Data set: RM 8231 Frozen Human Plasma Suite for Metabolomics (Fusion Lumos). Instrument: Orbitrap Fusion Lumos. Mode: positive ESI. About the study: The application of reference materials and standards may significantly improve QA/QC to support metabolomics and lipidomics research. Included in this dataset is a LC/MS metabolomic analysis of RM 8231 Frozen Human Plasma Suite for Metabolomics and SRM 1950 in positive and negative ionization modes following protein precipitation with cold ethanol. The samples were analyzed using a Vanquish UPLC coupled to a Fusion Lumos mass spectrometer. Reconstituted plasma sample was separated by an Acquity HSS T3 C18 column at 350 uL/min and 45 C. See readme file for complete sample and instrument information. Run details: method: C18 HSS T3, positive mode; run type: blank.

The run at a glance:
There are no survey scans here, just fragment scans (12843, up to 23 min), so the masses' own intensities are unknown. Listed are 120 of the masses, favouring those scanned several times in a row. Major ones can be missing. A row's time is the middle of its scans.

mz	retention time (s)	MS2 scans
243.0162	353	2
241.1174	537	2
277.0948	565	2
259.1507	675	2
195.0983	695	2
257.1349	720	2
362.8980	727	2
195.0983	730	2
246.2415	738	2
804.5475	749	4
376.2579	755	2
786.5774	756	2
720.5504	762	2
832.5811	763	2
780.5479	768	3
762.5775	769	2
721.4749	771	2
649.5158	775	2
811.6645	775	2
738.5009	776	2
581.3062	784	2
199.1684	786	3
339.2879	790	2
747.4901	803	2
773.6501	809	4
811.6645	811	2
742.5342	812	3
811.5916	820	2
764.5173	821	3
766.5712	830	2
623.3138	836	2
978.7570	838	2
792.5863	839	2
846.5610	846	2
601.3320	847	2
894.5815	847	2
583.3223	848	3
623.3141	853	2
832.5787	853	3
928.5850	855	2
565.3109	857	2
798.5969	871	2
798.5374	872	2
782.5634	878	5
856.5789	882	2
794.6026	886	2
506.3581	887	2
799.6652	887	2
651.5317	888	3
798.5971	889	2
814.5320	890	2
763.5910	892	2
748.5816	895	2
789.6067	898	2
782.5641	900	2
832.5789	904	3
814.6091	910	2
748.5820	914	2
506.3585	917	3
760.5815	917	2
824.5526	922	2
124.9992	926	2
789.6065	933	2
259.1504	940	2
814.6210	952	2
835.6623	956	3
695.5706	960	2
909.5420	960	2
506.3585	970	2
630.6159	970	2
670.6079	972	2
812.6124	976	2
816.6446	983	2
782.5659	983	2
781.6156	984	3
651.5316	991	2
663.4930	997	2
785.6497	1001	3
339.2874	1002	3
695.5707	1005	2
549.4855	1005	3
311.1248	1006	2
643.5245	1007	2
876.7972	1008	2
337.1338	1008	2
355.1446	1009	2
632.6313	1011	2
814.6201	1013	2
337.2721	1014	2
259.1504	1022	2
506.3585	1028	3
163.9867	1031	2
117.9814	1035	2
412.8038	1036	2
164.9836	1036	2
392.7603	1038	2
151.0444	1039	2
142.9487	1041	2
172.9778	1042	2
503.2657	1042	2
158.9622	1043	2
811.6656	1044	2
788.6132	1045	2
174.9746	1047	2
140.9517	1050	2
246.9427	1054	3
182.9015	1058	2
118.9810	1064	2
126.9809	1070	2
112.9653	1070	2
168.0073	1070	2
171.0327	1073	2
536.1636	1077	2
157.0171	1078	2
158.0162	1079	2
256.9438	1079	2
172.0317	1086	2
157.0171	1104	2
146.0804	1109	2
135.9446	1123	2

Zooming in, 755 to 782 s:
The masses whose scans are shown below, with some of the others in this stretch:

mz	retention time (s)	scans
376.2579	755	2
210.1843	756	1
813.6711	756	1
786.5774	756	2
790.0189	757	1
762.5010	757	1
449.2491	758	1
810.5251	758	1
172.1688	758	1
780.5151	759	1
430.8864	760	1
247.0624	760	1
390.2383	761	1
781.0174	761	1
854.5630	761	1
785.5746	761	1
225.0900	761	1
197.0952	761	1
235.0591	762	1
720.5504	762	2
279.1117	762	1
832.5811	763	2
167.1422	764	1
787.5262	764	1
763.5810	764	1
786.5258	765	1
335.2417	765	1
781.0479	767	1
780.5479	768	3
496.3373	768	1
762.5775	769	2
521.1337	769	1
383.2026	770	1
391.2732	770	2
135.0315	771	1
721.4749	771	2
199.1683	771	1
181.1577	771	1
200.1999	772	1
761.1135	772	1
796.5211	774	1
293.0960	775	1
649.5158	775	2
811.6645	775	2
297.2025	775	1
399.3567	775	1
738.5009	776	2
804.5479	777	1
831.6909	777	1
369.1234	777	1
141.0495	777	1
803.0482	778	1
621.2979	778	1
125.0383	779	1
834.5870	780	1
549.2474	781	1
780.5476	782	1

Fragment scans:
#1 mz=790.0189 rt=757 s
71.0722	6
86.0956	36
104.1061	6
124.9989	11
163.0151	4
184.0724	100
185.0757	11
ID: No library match. Formula: undetermined. Low-mass fragments fit 104.1061 C5H14NO+, 86.0956 C5H12N+.

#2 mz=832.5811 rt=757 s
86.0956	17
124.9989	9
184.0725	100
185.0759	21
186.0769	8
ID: [M+H]+ of PC 40:7, C48H82NO8P (rule-based lipid annotation).
Peaks: 86.0956 C5H12N+; 124.9989 C2H6O4P+; 184.0725 C5H15NO4P+

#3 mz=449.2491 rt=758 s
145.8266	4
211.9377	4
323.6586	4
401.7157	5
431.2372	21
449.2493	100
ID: Ion formula probably C23H38NaO7+. Estimated probability 0.62.
Peaks: 431.2372 C23H36NaO6+ loss of H2O; 449.2493 C23H38NaO7+ precursor

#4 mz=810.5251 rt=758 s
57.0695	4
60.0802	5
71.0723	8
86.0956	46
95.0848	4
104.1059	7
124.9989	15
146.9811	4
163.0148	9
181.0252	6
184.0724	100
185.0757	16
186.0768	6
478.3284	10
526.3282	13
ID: Composition C44H77NO10P+; not identified further. Estimated probability 0.99. Likely class: Glycerophospholipids.
Ranked candidates: 0.09 CCCCCC=CCC1C=CC(=O)C1=CC1OC1CCCC(=O)OC(COC(=O)CCCCCCCCCCCCCCC)COP(=O)(O)OCC[N+](C)(C)C as [M]+; 0.05 CCC=CCC=CC=CC(O)CCCCCCCC(=O)OCC(COP(=O)(O)OCC[N+](C)(C)C)OC(=O)CCCCCCCCc1oc(CCC)c(C)c1C as [M+H]+; 0.04 CCC=CCC=CC=CC(O)CCCCCCCC(=O)OC(COC(=O)CCCCCCCCc1oc(CCC)c(C)c1C)COP(=O)(O)OCC[N+](C)(C)C as [M+H]+; 0.03 CCC=CCC(O)C=CC=CCCCCCCCC(=O)OCC(COP(=O)(O)OCC[N+](C)(C)C)OC(=O)CCCCCCCCc1oc(CCC)c(C)c1C as [M+H]+; 0.79 none of these
Peaks: 57.0695 C4H9+; 60.0802 C3H10N+; 86.0956 C5H12N+; 95.0848 C7H11+; 104.1059 C5H14NO+; 124.9989 C2H6O4P+; 163.0148 C5H8O4P+; 181.0252 C5H10O5P+; 184.0724 C5H15NO4P+

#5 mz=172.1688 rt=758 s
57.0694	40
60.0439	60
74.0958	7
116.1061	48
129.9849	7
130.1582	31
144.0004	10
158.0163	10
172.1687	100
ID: Ion C10H22NO+, likely [M+H]+ of C10H21NO; structure open. Estimated probability 0.99. Likely class: Carboxylic acids and derivatives.
Ranked candidates for C10H21NO [M+H]+: 0.27 N,N-Dibutylacetamide, CCCCN(CCCC)C(C)=O; 0.03 CCC(C)CCCCNC(C)=O (in silico); 0.70 none of these
Peaks: 57.0694 C4H9+ loss of C6H13NO; 60.0439 C2H6NO+ loss of C8H16; 74.0958 C4H12N+ loss of C6H10O; 116.1061 C6H14NO+ loss of C4H8; 130.1582 C8H20N+ loss of C2H2O; 172.1687 C10H22NO+ precursor

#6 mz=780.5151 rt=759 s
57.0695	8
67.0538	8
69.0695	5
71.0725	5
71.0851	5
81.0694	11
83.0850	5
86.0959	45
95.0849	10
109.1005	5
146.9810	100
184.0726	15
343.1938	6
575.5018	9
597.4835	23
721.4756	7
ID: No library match. Formula: undetermined. Low-mass fragments fit 95.0849 C7H11+, 86.0959 C5H12N+, 81.0694 C6H9+, 71.0851 C5H11+, 69.0695 C5H9+, 67.0538 C5H7+, 57.0695 C4H9+.

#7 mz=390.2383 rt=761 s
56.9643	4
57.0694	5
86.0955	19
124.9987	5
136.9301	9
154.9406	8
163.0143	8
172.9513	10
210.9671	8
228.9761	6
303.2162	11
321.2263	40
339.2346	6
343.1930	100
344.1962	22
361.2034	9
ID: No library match. Formula: undetermined. Low-mass fragments fit 86.0955 C5H12N+, 57.0694 C4H9+.

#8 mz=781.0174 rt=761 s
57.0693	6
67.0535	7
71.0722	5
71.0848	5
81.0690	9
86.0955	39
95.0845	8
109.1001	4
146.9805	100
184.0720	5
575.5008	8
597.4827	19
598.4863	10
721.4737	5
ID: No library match. Formula: undetermined. Low-mass fragments fit 95.0845 C7H11+, 86.0955 C5H12N+, 81.0690 C6H9+, 67.0535 C5H7+, 57.0693 C4H9+.

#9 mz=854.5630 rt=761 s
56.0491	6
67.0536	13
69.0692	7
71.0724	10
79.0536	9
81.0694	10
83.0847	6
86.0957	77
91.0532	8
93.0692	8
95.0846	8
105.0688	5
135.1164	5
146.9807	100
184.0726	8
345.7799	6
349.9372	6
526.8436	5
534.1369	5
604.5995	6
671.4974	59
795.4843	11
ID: Comes out with scan 2, and the two masses fit one molecule, C48H82NO8P, as [M+H]+ there and [M+Na]+ here. The ion is then C48H82NNaO8P+.
Peaks: 56.0491 C3H6N+; 67.0536 C5H7+; 69.0692 C5H9+; 79.0536 C6H7+; 81.0694 C6H9+; 83.0847 C6H11+; 86.0957 C5H12N+; 91.0532 C7H7+; 93.0692 C7H9+; 95.0846 C7H11+; 105.0688 C8H9+; 135.1164 C10H15+; 146.9807 C2H5NaO4P+; 604.5995 C40H78NO2+; 795.4843 C45H73NaO8P+ loss of C3H9N

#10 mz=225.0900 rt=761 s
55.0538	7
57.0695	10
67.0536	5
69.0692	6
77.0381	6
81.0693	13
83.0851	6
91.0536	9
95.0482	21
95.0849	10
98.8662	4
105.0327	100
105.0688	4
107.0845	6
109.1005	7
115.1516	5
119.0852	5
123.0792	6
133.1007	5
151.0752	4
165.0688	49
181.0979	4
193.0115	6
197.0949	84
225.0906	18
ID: Composition C15H13O2+; not identified further. Estimated probability 1.00.
Peaks: 55.0538 C4H7+ loss of C11H6O2; 67.0536 C5H7+ loss of C10H6O2; 77.0381 C6H5+ loss of C9H8O2; 91.0536 C7H7+ loss of C8H6O2; 95.0482 C6H7O+ loss of C9H6O; 105.0327 C7H5O+ loss of C8H8O; 105.0688 C8H9+ loss of C7H4O2; 165.0688 C13H9+ loss of C2H4O2; 197.0949 C14H13O+ loss of CO; 225.0906 C15H13O2+ precursor

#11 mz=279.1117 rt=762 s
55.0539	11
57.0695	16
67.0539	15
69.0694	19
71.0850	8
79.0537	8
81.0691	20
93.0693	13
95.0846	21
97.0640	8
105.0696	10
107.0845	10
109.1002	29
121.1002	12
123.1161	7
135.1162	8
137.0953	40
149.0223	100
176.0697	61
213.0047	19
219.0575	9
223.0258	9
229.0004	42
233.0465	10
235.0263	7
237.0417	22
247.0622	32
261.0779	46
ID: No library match. Formula: undetermined. Low-mass fragments fit 137.0953 C9H13O+, 123.1161 C9H15+, 121.1002 C9H13+, 109.1002 C8H13+, 107.0845 C8H11+, 105.0696 C8H9+, 97.0640 C6H9O+, 95.0846 C7H11+, 93.0693 C7H9+, 81.0691 C6H9+, 79.0537 C6H7+, 71.0850 C5H11+, 69.0694 C5H9+, 67.0539 C5H7+, 57.0695 C4H9+, 55.0539 C4H7+.

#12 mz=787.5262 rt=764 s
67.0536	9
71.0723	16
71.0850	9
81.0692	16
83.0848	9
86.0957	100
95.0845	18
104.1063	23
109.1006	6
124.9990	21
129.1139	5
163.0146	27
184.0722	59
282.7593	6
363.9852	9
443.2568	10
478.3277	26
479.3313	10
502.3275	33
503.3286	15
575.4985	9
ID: A weak lead: PC 34:4;O2, C42H76NO10P, [M+H]+. The selected precursor is its M+1 isotope peak. Estimated probability 0.69.

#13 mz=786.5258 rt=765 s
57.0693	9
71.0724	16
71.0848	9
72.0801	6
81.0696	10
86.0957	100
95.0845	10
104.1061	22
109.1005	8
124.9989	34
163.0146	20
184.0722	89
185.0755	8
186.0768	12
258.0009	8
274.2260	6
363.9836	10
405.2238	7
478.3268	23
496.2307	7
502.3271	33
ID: Probably PC 34:4;O2, C42H76NO10P, as [M+H]+. Estimated probability 0.80.
Peaks: 57.0693 C4H9+; 71.0848 C5H11+; 72.0801 C4H10N+; 81.0696 C6H9+; 86.0957 C5H12N+; 95.0845 C7H11+; 104.1061 C5H14NO+; 109.1005 C8H13+; 124.9989 C2H6O4P+; 163.0146 C5H8O4P+; 184.0722 C5H15NO4P+; 405.2238 C23H33O6+; 478.3268 C24H49NO6P+; 502.3271 C26H49NO6P+

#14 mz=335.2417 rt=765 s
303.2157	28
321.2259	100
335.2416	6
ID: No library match. Formula candidates: C17H35O6+ 0.68. If right, neutral C17H34O6, [M+H]+. Under C17H35O6+: assigned ions: 321.2259 C16H33O6+, 303.2157 C16H31O5+. Losses from the precursor: CH4O to 303.2157.

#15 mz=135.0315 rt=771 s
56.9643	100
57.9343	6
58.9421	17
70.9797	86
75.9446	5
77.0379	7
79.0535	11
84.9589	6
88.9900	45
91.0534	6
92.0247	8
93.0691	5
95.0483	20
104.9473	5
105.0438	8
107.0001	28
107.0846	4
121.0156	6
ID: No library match. Formula: undetermined. Losses from the precursor: C2H4 to 107.0001, C2H6O to 88.9900. Low-mass fragments fit 77.0379 C6H5+.

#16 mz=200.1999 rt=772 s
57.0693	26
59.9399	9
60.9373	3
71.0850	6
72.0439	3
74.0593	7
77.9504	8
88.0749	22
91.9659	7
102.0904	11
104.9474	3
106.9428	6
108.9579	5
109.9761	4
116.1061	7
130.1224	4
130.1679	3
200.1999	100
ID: Ion C12H26NO+, likely [M+H]+ of C12H25NO; structure open. Estimated probability 0.92.
Ranked candidates for C12H25NO [M+H]+: 0.36 Dodecanamide, CCCCCCCCCCCC(N)=O; 0.64 none of these
Peaks: 57.0693 C4H9+ loss of C8H17NO; 71.0850 C5H11+ loss of C7H15NO; 72.0439 C3H6NO+ loss of C9H20; 74.0593 C3H8NO+ loss of C9H18; 88.0749 C4H10NO+ loss of C8H16; 102.0904 C5H12NO+ loss of C7H14; 116.1061 C6H14NO+ loss of C6H12; 130.1224 C7H16NO+ loss of C5H10; 200.1999 C12H26NO+ precursor

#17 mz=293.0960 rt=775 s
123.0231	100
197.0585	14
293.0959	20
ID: Ion C19H14FO2+, likely [M+H]+ of C19H13FO2; structure open. Estimated probability 0.96. Likely class: Benzene and substituted derivatives.
Ranked candidates for C19H13FO2 [M+H]+: 0.13 (2-fluorophenyl)-(4-phenoxyphenyl)methanone, O=C(c1ccc(Oc2ccccc2)cc1)c1ccccc1F; 0.05 (4-fluorophenyl)-(4-phenoxyphenyl)methanone, O=C(c1ccc(F)cc1)c1ccc(Oc2ccccc2)cc1; 0.82 none of these
Peaks: 123.0231 C7H4FO+ loss of C12H10O; 197.0585 C13H9O2+ loss of C6H5F; 293.0959 C19H14FO2+ precursor

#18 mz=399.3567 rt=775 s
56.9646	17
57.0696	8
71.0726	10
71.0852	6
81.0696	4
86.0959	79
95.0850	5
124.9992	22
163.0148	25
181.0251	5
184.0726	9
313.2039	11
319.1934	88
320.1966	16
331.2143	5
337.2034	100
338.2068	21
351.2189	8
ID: Composition C23H47N2O3+; not identified further. A better scan would help confirm this. Much of the strong signal is not assigned to this ion.

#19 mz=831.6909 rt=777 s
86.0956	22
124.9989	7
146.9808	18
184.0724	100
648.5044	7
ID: Composition C47H96N2O7P+; not identified further. This ion alone may not settle the call. Estimated probability 0.93.
Peaks: 86.0956 C5H12N+; 124.9989 C2H6O4P+; 184.0724 C5H15NO4P+

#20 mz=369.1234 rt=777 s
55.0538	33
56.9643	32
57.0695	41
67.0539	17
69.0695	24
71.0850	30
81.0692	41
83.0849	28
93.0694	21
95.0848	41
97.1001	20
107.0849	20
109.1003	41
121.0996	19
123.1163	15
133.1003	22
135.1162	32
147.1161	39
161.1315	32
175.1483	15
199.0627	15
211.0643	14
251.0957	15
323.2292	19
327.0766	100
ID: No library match. Formula candidates: C21H22O4P+ 0.75; C22H22ClO3+ 0.09. If right, neutral C21H21O4P, [M+H]+. Under C21H22O4P+: fragments: 327.0766 C18H16O4P+, 161.1315 C12H17+, 147.1161 C11H15+, 135.1162 C10H15+, 133.1003 C10H13+, 123.1163 C9H15+, 121.0996 C9H13+, 109.1003 C8H13+, 107.0849 C8H11+, 97.1001 C7H13+, 95.0848 C7H11+, 93.0694 C7H9+, 83.0849 C6H11+, 81.0692 C6H9+, 71.0850 C5H11+, 69.0695 C5H9+, 67.0539 C5H7+, 57.0695 C4H9+, 55.0538 C4H7+. Losses from the precursor: C3H6 to 327.0766.

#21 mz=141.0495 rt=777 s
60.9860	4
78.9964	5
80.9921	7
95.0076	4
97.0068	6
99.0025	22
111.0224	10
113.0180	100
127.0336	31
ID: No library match. Formula: undetermined. Losses from the precursor: C2H4 to 113.0180, C3H6 to 99.0025.

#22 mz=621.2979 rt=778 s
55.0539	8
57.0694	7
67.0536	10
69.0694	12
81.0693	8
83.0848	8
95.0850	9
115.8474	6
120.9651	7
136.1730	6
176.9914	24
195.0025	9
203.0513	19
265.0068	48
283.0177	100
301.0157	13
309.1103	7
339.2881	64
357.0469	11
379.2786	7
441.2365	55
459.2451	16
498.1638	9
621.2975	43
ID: Ion C27H51NaO12P+, likely [M+Na]+ of C27H51O12P; structure open. Estimated probability 0.99. Likely class: Glycerophospholipids.
Peaks: 55.0539 C4H7+; 57.0694 C4H9+; 67.0536 C5H7+; 69.0694 C5H9+; 81.0693 C6H9+; 83.0848 C6H11+; 95.0850 C7H11+; 176.9914 C3H7NaO5P+; 203.0513 C6H12NaO6+; 265.0068 C6H11NaO8P+; 283.0177 C6H13NaO9P+; 309.1103 C19H17O4+; 339.2881 C21H39O3+; 379.2786 C21H40NaO4+; 459.2451 C21H41NaO7P+ loss of C6H10O5; 621.2975 C27H51NaO12P+ precursor

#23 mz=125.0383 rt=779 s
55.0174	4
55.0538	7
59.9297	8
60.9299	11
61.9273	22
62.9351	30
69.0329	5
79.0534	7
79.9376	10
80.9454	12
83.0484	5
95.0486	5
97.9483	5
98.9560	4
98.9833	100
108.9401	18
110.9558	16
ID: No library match. Formula: undetermined.

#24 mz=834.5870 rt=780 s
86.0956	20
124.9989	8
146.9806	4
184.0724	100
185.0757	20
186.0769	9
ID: Probably PC 40:7, C48H82NO8P, as [M+H]+. The selected precursor is its M+2 isotope peak. Estimated probability 0.77.

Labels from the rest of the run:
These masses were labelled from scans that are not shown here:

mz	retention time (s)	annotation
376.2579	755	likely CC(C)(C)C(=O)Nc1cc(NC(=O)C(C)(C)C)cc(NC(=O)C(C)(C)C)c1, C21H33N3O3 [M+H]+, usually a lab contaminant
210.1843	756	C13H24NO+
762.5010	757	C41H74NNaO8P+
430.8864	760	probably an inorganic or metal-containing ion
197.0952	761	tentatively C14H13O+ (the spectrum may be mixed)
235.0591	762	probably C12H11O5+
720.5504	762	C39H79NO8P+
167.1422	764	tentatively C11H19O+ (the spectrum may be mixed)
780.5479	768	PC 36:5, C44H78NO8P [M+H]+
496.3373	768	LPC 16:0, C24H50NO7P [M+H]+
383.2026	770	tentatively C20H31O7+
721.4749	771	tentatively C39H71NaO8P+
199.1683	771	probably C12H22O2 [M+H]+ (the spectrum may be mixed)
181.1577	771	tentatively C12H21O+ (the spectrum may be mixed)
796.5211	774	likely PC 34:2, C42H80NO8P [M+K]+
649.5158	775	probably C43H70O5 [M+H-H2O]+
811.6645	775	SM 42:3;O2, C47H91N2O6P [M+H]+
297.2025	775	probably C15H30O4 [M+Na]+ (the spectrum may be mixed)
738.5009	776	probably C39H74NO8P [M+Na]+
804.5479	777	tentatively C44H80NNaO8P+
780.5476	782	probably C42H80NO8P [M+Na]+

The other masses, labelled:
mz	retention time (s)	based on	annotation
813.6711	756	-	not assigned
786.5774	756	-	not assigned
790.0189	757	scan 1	not assigned
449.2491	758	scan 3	tentatively C23H38NaO7+
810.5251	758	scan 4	C44H77NO10P+
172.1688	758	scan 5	probably C10H21NO [M+H]+
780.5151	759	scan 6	not assigned
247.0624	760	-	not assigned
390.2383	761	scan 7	not assigned
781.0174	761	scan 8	not assigned
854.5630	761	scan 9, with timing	probably [M+Na]+ of the molecule that gives 832.5811 (PC 40:7)
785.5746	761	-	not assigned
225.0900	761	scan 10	C15H13O2+
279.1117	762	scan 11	not assigned
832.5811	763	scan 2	PC 40:7, C48H82NO8P [M+H]+
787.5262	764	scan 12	perhaps an isotope peak of C42H77NO10P+
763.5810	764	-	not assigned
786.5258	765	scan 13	likely PC 34:4;O2, C42H76NO10P [M+H]+
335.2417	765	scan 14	not assigned
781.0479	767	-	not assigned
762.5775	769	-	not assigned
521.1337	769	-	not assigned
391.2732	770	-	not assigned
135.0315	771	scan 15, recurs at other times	not assigned (perhaps background, or a peak's tail)
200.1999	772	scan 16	probably C12H25NO [M+H]+
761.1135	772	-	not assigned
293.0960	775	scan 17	probably C19H13FO2 [M+H]+
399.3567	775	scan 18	probably C23H47N2O3+ (the spectrum may be mixed)
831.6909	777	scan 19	probably C47H96N2O7P+
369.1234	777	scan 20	not assigned
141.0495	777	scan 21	not assigned
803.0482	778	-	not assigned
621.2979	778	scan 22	probably C27H51O12P [M+Na]+
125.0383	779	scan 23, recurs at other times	not assigned (perhaps background, or a peak's tail)
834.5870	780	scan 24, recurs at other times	perhaps an isotope peak of C48H83NO8P+ (perhaps background, or a peak's tail)
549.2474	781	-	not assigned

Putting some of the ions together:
- At 763 s, 2 masses probably come from one molecule, PC 40:7 (C48H82NO8P): 832.5811 [M+H]+ and 854.5630 [M+Na]+.